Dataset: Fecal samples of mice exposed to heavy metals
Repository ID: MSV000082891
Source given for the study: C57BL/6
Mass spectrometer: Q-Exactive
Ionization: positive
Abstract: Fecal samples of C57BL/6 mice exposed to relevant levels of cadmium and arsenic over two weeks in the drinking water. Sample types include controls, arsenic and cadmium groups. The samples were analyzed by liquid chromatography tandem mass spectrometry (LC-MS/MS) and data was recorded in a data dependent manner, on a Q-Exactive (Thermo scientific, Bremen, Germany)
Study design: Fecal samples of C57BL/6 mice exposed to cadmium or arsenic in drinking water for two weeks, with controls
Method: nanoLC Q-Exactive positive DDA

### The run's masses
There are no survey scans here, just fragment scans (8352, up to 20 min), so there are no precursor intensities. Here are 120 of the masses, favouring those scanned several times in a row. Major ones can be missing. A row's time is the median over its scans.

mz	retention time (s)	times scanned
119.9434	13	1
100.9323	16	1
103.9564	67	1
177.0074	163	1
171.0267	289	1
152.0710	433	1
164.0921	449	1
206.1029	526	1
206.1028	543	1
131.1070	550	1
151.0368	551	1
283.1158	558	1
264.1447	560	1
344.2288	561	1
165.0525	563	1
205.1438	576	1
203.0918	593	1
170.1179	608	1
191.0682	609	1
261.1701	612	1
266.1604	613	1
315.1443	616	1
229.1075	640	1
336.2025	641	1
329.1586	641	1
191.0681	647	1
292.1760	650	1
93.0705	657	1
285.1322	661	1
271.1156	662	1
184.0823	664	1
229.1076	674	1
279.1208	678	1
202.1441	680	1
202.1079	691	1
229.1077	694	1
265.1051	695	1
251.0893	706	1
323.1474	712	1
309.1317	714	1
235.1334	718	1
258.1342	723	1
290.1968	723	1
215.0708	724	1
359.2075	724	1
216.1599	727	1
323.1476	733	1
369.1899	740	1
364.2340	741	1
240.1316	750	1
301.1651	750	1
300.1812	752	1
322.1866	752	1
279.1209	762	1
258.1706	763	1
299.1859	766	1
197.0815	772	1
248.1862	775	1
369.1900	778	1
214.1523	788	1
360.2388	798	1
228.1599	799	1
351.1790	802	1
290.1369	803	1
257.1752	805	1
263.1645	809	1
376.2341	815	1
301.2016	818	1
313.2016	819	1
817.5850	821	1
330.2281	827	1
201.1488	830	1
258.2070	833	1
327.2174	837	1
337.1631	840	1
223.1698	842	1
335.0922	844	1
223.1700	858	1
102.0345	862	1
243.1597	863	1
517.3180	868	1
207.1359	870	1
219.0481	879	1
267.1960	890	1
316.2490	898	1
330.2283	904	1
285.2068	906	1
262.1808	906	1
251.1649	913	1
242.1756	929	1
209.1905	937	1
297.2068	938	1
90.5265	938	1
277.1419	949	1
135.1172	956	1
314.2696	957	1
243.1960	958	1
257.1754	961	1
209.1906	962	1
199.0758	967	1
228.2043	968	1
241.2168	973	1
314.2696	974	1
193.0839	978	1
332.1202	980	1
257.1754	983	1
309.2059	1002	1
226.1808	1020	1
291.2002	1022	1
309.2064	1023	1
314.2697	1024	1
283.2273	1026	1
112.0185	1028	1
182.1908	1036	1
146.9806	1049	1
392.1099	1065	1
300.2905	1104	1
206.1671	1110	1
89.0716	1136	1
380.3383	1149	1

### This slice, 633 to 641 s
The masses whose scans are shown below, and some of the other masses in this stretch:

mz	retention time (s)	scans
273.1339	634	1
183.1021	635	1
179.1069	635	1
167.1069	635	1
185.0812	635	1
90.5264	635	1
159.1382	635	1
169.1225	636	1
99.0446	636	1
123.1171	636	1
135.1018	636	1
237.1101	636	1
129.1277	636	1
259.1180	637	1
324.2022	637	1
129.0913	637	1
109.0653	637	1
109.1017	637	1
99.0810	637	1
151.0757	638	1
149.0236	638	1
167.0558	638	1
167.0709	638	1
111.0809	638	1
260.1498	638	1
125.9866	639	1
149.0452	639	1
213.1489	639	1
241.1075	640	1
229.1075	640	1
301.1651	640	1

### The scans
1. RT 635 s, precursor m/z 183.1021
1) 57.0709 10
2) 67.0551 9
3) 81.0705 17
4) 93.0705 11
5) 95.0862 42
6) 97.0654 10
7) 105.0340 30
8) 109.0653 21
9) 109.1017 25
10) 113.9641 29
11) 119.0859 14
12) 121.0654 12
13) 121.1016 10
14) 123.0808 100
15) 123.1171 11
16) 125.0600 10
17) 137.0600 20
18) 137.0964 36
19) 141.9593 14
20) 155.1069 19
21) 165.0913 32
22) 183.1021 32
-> Likely formula C10H14O3 ([M+H]+, ion C10H15O3+).
Peaks:
183.1021 C10H15O3+ (precursor)
165.0913 C10H13O2+ (loss of H2O)
155.1069 C9H15O2+ (loss of CO)
137.0964 C9H13O+ (loss of CH2O2)
137.0600 C8H9O2+ (loss of C2H6O)
125.0600 C7H9O2+ (loss of C3H6O)
121.1016 C9H13+ (loss of CH2O3)
121.0654 C8H9O+ (loss of C2H6O2)
119.0859 C9H11+ (loss of CH2O2 + H2O)
109.1017 C8H13+ (loss of C2H2O3)
109.0653 C7H9O+ (loss of C3H6O2)
105.0340 C7H5O+
97.0654 C6H9O+ (loss of C4H6O2)
95.0862 C7H11+ (loss of C3H4O3)
93.0705 C7H9+ (loss of C3H6O3)
81.0705 C6H9+ (loss of C4H6O3)
67.0551 C5H7+ (loss of C5H8O3)
57.0709 C4H9+ (loss of C6H6O3)

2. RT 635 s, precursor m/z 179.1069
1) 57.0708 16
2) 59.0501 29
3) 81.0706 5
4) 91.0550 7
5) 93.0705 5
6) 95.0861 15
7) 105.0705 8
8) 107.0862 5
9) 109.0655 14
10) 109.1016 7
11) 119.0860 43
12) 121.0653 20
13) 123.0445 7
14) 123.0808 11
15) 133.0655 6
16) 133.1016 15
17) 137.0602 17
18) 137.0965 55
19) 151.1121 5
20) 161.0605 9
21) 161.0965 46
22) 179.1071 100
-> The ion is C11H15O2+.
Peaks:
179.1071 C11H15O2+ (precursor)
161.0965 C11H13O+ (loss of H2O)
151.1121 C10H15O+ (loss of CO)
137.0965 C9H13O+ (loss of C2H2O)
137.0602 C8H9O2+ (loss of C3H6)
133.1016 C10H13+ (loss of CH2O2)
133.0655 C9H9O+ (loss of C2H6O)
123.0445 C7H7O2+ (loss of C4H8)
121.0653 C8H9O+ (loss of C3H6O)
119.0860 C9H11+ (loss of C2H4O2)
109.1016 C8H13+ (loss of C3H2O2)
109.0655 C7H9O+ (loss of C4H6O)
107.0862 C8H11+ (loss of C3H4O2)
105.0705 C8H9+ (loss of C3H6O2)
95.0861 C7H11+ (loss of C4H4O2)
93.0705 C7H9+ (loss of C4H6O2)
91.0550 C7H7+ (loss of C4H8O2)
81.0706 C6H9+ (loss of C5H6O2)
59.0501 C3H7O+ (loss of C8H8O)
57.0708 C4H9+ (loss of C7H6O2)

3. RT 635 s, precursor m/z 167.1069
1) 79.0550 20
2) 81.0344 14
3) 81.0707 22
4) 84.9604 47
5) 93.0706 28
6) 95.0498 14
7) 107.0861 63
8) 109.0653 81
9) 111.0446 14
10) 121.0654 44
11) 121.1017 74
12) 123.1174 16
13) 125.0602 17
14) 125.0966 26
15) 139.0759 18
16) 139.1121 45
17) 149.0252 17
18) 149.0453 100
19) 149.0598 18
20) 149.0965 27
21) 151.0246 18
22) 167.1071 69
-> The ion is C10H15O2+.
Peaks:
167.1071 C10H15O2+ (precursor)
149.0965 C10H13O+ (loss of H2O)
139.1121 C9H15O+ (loss of CO)
139.0759 C8H11O2+ (loss of C2H4)
125.0966 C8H13O+ (loss of C2H2O)
125.0602 C7H9O2+ (loss of C3H6)
123.1174 C9H15+ (loss of CO2)
121.1017 C9H13+ (loss of CH2O2)
121.0654 C8H9O+ (loss of C2H6O)
111.0446 C6H7O2+ (loss of C4H8)
109.0653 C7H9O+ (loss of C3H6O)
107.0861 C8H11+ (loss of C2H4O2)
95.0498 C6H7O+ (loss of C4H8O)
93.0706 C7H9+ (loss of C3H6O2)
81.0707 C6H9+ (loss of C4H6O2)
81.0344 C5H5O+ (loss of C5H10O)
79.0550 C6H7+ (loss of C4H8O2)

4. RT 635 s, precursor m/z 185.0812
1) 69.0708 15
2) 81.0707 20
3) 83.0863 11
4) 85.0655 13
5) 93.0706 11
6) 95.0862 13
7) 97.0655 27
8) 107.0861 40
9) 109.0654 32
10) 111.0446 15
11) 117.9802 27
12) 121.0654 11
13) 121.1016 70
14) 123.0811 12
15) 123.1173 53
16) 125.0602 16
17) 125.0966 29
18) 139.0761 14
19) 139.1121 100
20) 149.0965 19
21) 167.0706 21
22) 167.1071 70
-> The ion is C9H13O4+.

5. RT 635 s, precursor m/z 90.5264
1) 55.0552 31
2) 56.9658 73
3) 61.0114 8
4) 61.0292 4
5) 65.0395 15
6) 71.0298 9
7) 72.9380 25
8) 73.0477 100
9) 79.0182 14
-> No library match. No confident formula.

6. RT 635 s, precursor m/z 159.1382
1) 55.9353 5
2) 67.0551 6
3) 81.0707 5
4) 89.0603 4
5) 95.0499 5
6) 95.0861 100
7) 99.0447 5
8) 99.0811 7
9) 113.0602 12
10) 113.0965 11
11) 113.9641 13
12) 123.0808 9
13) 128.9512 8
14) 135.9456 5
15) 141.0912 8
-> Likely formula C9H18O2 ([M+H]+, ion C9H19O2+).
Peaks:
113.0965 C7H13O+ (loss of C2H6O)
99.0811 C6H11O+ (loss of C3H8O)
95.0861 C7H11+
81.0707 C6H9+
67.0551 C5H7+

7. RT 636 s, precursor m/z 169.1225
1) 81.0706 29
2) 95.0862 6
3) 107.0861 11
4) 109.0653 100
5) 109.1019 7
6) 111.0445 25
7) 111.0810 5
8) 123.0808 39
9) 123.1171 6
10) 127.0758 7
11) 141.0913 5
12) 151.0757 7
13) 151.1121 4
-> The ion is C10H17O2+.
Peaks:
151.1121 C10H15O+ (loss of H2O)
141.0913 C8H13O2+ (loss of C2H4)
127.0758 C7H11O2+ (loss of C3H6)
123.1171 C9H15+ (loss of CH2O2)
111.0810 C7H11O+ (loss of C3H6O)
111.0445 C6H7O2+ (loss of C4H10)
109.1019 C8H13+ (loss of C2H4O2)
109.0653 C7H9O+ (loss of C3H8O)
107.0861 C8H11+ (loss of C2H6O2)
95.0862 C7H11+ (loss of C3H6O2)
81.0706 C6H9+ (loss of C4H8O2)

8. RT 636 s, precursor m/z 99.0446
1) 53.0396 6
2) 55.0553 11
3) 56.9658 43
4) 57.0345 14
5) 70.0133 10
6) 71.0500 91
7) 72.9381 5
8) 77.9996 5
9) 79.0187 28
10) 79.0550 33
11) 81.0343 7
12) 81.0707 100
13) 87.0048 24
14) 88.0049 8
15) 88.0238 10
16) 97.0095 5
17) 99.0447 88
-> Best ion formula, uncertain: C5H7O2+.

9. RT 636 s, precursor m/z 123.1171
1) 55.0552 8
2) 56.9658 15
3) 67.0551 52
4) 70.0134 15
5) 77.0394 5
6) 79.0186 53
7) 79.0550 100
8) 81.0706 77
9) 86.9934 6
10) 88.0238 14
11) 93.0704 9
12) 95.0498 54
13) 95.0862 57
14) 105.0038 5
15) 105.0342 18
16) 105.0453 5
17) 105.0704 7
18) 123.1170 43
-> The ion is C9H15+. This scan alone may not settle the call.
Peaks:
123.1170 C9H15+ (precursor)
95.0862 C7H11+ (loss of C2H4)
93.0704 C7H9+ (loss of C2H6)
81.0706 C6H9+ (loss of C3H6)
79.0550 C6H7+ (loss of C3H8)
67.0551 C5H7+ (loss of C4H8)
55.0552 C4H7+ (loss of C5H8)

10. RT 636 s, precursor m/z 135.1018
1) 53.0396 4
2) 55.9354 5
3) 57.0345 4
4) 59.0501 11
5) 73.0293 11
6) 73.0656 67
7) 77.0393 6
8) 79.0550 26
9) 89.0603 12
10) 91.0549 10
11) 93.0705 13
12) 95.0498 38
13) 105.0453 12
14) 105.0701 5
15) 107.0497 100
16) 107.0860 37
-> Likely formula C6H14O3 ([M+H]+, ion C6H15O3+).

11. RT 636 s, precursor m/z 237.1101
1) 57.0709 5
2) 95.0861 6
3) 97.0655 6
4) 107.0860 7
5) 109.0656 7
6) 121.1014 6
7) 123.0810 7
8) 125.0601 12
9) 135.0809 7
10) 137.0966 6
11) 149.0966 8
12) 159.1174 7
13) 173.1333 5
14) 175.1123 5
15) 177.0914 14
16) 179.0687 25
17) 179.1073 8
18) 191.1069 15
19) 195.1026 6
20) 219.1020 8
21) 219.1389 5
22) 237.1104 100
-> The ion is C11H18NaO4+. Another ion of the same compound would help confirm this.
Peaks:
237.1104 C11H18NaO4+ (precursor)
195.1026 C11H15O3+
179.1073 C11H15O2+
179.0687 C8H12NaO3+ (loss of C3H6O)
177.0914 C11H13O2+
149.0966 C10H13O+
137.0966 C9H13O+ (loss of C2H5NaO3)
135.0809 C9H11O+
125.0601 C7H9O2+ (loss of C4H9NaO2)
121.1014 C9H13+ (loss of C2H5NaO4)
109.0656 C7H9O+ (loss of C4H9NaO3)
107.0860 C8H11+ (loss of C3H7NaO4)
97.0655 C6H9O+ (loss of C5H9NaO3)
95.0861 C7H11+ (loss of C4H7NaO4)
57.0709 C4H9+ (loss of C7H9NaO4)

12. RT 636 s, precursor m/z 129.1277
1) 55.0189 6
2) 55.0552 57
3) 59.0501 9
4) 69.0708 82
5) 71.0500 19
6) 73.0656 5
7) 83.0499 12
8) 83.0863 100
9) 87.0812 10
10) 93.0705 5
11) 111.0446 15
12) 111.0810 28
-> Likely formula C8H16O ([M+H]+, ion C8H17O+).
Peaks:
87.0812 C5H11O+ (loss of C3H6)
83.0863 C6H11+ (loss of C2H6O)
73.0656 C4H9O+ (loss of C4H8)
71.0500 C4H7O+ (loss of C4H10)
69.0708 C5H9+ (loss of C3H8O)
59.0501 C3H7O+ (loss of C5H10)
55.0552 C4H7+ (loss of C4H10O)
Structure candidates for C8H16O [M+H]+, most likely first:
1-Octen-3-ol, C=CC(O)CCCCC: 0.11
3,4-dimethylhexanal, CCC(C)C(C)CC=O: 0.03
not listed: 0.86

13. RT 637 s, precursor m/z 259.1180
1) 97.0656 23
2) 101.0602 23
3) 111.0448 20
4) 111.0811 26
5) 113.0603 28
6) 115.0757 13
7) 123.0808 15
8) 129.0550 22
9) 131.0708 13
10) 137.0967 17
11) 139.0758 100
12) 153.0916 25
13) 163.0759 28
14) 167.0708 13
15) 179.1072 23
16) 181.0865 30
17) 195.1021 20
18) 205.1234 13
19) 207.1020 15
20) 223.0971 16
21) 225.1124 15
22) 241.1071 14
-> Likely formula C12H18O6 ([M+H]+, ion C12H19O6+).
Peaks:
223.0971 C12H15O4+ (loss of 2 H2O)
195.1021 C11H15O3+ (loss of CH2O2 + H2O)
181.0865 C10H13O3+ (loss of C2H6O3)
179.1072 C11H15O2+ (loss of CH4O4)
167.0708 C9H11O3+ (loss of C3H8O3)
163.0759 C10H11O2+
153.0916 C9H13O2+ (loss of C3H6O4)
139.0758 C8H11O2+ (loss of C4H8O4)
137.0967 C9H13O+ (loss of C3H6O5)
131.0708 C6H11O3+ (loss of C6H8O3)
129.0550 C6H9O3+ (loss of C6H10O3)
115.0757 C6H11O2+ (loss of C6H8O4)
113.0603 C6H9O2+ (loss of C6H10O4)
111.0811 C7H11O+ (loss of C5H8O5)
111.0448 C6H7O2+ (loss of C6H12O4)
101.0602 C5H9O2+ (loss of C7H10O4)
97.0656 C6H9O+ (loss of C6H10O5)

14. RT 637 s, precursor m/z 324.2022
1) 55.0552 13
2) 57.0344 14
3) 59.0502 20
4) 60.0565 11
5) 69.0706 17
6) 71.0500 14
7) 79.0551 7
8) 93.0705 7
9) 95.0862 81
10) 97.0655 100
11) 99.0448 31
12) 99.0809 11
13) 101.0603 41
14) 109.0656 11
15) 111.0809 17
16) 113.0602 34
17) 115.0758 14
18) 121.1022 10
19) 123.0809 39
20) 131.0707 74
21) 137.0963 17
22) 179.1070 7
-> Likely formula C14H26O7 ([M+NH4]+, ion C14H30NO7+).
Peaks:
179.1070 C11H15O2+
137.0963 C9H13O+
131.0707 C6H11O3+ (loss of C8H19NO4)
121.1022 C9H13+
115.0758 C6H11O2+
113.0602 C6H9O2+
111.0809 C7H11O+
109.0656 C7H9O+
101.0603 C5H9O2+
99.0809 C6H11O+
99.0448 C5H7O2+
97.0655 C6H9O+
95.0862 C7H11+
93.0705 C7H9+
79.0551 C6H7+
71.0500 C4H7O+
69.0706 C5H9+
59.0502 C3H7O+
57.0344 C3H5O+
55.0552 C4H7+

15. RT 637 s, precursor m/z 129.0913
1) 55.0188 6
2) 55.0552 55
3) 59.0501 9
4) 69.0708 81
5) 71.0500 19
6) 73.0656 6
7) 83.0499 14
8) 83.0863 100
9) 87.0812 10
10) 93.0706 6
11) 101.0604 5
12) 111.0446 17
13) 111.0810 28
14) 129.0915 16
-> Likely formula C7H12O2 ([M+H]+, ion C7H13O2+).
Peaks:
129.0915 C7H13O2+ (precursor)
111.0810 C7H11O+ (loss of H2O)
101.0604 C5H9O2+ (loss of C2H4)
93.0706 C7H9+ (loss of 2 H2O)
87.0812 C5H11O+ (loss of C2H2O)
83.0863 C6H11+ (loss of CH2O2)
83.0499 C5H7O+ (loss of C2H6O)
73.0656 C4H9O+ (loss of C3H4O)
71.0500 C4H7O+ (loss of C3H6O)
69.0708 C5H9+ (loss of C2H4O2)
59.0501 C3H7O+ (loss of C4H6O)
55.0552 C4H7+ (loss of C3H6O2)
55.0188 C3H3O+ (loss of C4H10O)

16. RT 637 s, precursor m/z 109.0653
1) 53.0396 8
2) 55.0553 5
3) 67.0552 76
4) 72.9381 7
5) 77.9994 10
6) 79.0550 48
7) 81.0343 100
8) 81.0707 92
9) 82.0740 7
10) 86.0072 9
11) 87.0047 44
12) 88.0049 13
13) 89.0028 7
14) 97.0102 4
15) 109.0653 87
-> The ion is C7H9O+.
Peaks:
109.0653 C7H9O+ (precursor)
81.0707 C6H9+ (loss of CO)
81.0343 C5H5O+ (loss of C2H4)
79.0550 C6H7+ (loss of CH2O)
67.0552 C5H7+ (loss of C2H2O)
55.0553 C4H7+ (loss of C3H2O)
53.0396 C4H5+ (loss of C3H4O)

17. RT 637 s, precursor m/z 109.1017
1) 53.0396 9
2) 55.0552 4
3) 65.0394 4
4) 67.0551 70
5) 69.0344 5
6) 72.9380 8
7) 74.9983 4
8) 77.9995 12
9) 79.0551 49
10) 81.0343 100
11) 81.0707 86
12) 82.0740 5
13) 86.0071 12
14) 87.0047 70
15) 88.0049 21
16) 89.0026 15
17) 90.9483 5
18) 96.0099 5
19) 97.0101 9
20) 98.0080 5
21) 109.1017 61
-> The ion is C8H13+.

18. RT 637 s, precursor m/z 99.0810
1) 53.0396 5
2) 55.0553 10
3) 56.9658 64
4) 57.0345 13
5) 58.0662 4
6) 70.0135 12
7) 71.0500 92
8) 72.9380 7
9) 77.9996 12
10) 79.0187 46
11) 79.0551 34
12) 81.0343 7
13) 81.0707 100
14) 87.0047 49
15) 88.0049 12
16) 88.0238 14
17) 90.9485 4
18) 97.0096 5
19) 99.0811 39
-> The ion is C6H11O+.

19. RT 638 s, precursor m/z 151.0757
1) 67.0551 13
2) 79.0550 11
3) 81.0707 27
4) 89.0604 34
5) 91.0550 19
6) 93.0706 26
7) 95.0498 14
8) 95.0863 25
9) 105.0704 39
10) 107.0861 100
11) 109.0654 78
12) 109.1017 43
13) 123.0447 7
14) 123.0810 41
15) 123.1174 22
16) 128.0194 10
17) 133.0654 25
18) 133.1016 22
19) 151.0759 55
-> The ion is C9H11O2+.
Peaks:
151.0759 C9H11O2+ (precursor)
133.0654 C9H9O+ (loss of H2O)
123.0447 C7H7O2+ (loss of C2H4)
109.0654 C7H9O+ (loss of C2H2O)
107.0861 C8H11+ (loss of CO2)
105.0704 C8H9+ (loss of CH2O2)
95.0863 C7H11+ (loss of C2O2)
95.0498 C6H7O+ (loss of C3H4O)
93.0706 C7H9+ (loss of C2H2O2)
91.0550 C7H7+ (loss of C2H4O2)
81.0707 C6H9+ (loss of C3H2O2)
79.0550 C6H7+ (loss of C3H4O2)
67.0551 C5H7+ (loss of C4H4O2)

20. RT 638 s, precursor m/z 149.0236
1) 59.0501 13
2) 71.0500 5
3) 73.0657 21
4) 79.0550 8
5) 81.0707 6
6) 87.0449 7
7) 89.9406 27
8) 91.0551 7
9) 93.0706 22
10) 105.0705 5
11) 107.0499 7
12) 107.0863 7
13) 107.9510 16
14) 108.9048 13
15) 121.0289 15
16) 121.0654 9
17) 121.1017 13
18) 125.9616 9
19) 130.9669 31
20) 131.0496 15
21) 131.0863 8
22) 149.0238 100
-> Best ion formula, uncertain: C8H5O3+.

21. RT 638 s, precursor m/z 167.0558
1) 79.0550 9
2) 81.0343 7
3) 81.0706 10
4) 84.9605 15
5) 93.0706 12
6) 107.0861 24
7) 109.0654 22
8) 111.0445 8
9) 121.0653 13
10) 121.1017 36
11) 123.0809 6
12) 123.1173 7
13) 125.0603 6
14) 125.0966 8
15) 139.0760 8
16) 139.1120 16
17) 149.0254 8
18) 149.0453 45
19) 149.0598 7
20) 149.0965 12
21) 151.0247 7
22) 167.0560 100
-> Best ion formula, uncertain: C6H7N4O2+. The call may need more than this one scan.

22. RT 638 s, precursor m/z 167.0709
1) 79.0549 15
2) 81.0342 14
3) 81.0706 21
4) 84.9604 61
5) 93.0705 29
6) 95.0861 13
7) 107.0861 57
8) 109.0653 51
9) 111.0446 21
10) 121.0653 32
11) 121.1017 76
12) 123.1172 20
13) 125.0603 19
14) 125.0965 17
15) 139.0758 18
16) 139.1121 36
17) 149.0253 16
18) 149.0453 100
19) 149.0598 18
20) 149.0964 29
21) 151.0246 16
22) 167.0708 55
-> Likely formula C9H10O3 ([M+H]+, ion C9H11O3+).

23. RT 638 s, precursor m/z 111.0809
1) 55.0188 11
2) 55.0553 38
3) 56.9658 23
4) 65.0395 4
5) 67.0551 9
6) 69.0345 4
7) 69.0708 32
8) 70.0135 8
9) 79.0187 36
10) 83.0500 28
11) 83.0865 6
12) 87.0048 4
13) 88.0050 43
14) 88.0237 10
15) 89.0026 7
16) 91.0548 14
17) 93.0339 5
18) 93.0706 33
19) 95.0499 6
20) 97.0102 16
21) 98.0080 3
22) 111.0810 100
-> Likely formula C7H10O ([M+H]+, ion C7H11O+).

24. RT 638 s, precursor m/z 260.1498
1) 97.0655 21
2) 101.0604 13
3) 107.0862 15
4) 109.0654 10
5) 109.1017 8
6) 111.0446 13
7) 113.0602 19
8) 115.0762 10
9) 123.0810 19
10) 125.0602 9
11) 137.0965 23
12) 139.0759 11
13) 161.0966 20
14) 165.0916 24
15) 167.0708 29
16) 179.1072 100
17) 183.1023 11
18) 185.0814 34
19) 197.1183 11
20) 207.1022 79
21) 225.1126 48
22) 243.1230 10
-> The ion is C12H22NO5+.
Peaks:
243.1230 C12H19O5+ (loss of NH3)
225.1126 C12H17O4+ (loss of H2O + NH3)
207.1022 C12H15O3+ (loss of 2 H2O + NH3)
197.1183 C11H17O3+ (loss of CH5NO2)
185.0814 C9H13O4+ (loss of C3H9NO)
183.1023 C10H15O3+ (loss of C2H7NO2)
179.1072 C11H15O2+
167.0708 C9H11O3+
165.0916 C10H13O2+
161.0966 C11H13O+
139.0759 C8H11O2+ (loss of C4H11NO3)
137.0965 C9H13O+ (loss of C3H9NO4)
125.0602 C7H9O2+ (loss of C5H13NO3)
115.0762 C6H11O2+ (loss of C6H11NO3)
113.0602 C6H9O2+ (loss of C6H13NO3)
111.0446 C6H7O2+ (loss of C6H15NO3)
109.1017 C8H13+ (loss of C4H9NO5)
109.0654 C7H9O+ (loss of C5H13NO4)
107.0862 C8H11+ (loss of C4H11NO5)
101.0604 C5H9O2+ (loss of C7H13NO3)
97.0655 C6H9O+ (loss of C6H13NO4)

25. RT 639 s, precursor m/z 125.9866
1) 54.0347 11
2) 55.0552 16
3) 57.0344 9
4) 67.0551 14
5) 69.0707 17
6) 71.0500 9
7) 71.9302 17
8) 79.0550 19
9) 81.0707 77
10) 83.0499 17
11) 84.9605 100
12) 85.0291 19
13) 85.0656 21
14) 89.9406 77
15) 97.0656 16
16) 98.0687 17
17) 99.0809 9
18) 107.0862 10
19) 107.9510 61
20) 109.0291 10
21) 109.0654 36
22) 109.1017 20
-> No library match. No confident formula.

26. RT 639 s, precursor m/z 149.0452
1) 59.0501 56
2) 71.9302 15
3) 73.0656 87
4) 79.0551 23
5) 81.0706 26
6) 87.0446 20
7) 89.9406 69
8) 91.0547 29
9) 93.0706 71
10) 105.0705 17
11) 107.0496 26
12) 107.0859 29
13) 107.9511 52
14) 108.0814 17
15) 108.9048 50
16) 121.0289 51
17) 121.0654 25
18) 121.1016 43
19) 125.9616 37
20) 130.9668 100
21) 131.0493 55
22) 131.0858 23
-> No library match. No confident formula. Low-mass fragments fit 87.0446 C4H7O2+, 79.0551 C6H7+, 73.0656 C4H9O+, 59.0501 C3H7O+.

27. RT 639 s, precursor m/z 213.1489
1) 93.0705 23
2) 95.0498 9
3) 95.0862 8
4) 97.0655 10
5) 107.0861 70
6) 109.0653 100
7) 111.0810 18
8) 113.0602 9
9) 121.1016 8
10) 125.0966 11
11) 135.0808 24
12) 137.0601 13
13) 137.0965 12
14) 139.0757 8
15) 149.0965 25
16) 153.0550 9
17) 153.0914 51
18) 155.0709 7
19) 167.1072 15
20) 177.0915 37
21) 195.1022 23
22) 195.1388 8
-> Likely formula C12H20O3 ([M+H]+, ion C12H21O3+).
Peaks:
195.1388 C12H19O2+ (loss of H2O)
167.1072 C10H15O2+ (loss of C2H6O)
155.0709 C8H11O3+ (loss of C4H10)
153.0914 C9H13O2+ (loss of C3H8O)
149.0965 C10H13O+
139.0757 C8H11O2+ (loss of C4H10O)
137.0965 C9H13O+ (loss of C3H8O2)
135.0808 C9H11O+
125.0966 C8H13O+ (loss of C4H8O2)
121.1016 C9H13+ (loss of C3H8O3)
113.0602 C6H9O2+ (loss of C6H12O)
111.0810 C7H11O+ (loss of C5H10O2)
109.0653 C7H9O+ (loss of C5H12O2)
107.0861 C8H11+ (loss of C4H10O3)
97.0655 C6H9O+ (loss of C6H12O2)
95.0862 C7H11+ (loss of C5H10O3)
95.0498 C6H7O+ (loss of C6H14O2)
93.0705 C7H9+ (loss of C5H12O3)

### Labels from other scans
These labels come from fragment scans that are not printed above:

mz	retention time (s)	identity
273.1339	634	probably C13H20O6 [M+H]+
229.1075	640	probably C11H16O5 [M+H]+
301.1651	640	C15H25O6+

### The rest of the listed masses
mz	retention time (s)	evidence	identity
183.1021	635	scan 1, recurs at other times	probably C10H14O3 [M+H]+ (perhaps background, or a peak's tail)
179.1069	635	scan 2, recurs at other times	C11H15O2+ (perhaps background, or a peak's tail)
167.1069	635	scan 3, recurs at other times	C10H15O2+ (perhaps background, or a peak's tail)
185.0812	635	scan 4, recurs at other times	probably C9H13O4+ (perhaps background, or a peak's tail)
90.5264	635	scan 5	unknown
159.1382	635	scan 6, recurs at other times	probably C9H18O2 [M+H]+ (perhaps background, or a peak's tail)
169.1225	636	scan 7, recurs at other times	C10H17O2+ (perhaps background, or a peak's tail)
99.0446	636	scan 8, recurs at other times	tentatively C5H7O2+ (perhaps background, or a peak's tail)
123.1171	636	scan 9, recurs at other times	probably C9H15+ (perhaps background, or a peak's tail)
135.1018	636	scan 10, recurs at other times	probably C6H14O3 [M+H]+ (perhaps background, or a peak's tail)
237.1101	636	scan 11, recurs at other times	probably C11H18NaO4+ (perhaps background, or a peak's tail)
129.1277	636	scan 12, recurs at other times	probably C8H16O [M+H]+ (perhaps background, or a peak's tail)
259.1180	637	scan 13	probably C12H18O6 [M+H]+
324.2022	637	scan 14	probably C14H26O7 [M+NH4]+
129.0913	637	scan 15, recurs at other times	probably C7H12O2 [M+H]+ (perhaps background, or a peak's tail)
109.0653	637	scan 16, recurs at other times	C7H9O+ (perhaps background, or a peak's tail)
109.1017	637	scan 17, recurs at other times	probably C8H13+ (perhaps background, or a peak's tail)
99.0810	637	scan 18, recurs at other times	probably C6H11O+ (perhaps background, or a peak's tail)
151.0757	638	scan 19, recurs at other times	C9H11O2+ (perhaps background, or a peak's tail)
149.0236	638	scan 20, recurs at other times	tentatively C8H5O3+ (perhaps background, or a peak's tail)
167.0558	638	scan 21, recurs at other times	tentatively C6H7N4O2+ (perhaps background, or a peak's tail)
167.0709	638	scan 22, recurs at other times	probably C9H10O3 [M+H]+ (perhaps background, or a peak's tail)
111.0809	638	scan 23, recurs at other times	probably C7H10O [M+H]+ (perhaps background, or a peak's tail)
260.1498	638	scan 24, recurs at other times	C12H22NO5+ (perhaps background, or a peak's tail)
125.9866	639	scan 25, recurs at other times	unknown (perhaps background, or a peak's tail)
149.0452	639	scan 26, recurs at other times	unknown (perhaps background, or a peak's tail)
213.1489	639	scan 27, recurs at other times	probably C12H20O3 [M+H]+ (perhaps background, or a peak's tail)
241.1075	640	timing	probably [M+H-H2O]+ of the molecule that gives 259.1180 (C12H18O6)

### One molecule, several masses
- At 637 s, 2 masses probably come from one molecule, C12H18O6: 259.1180 [M+H]+ and 241.1075 [M+H-H2O]+.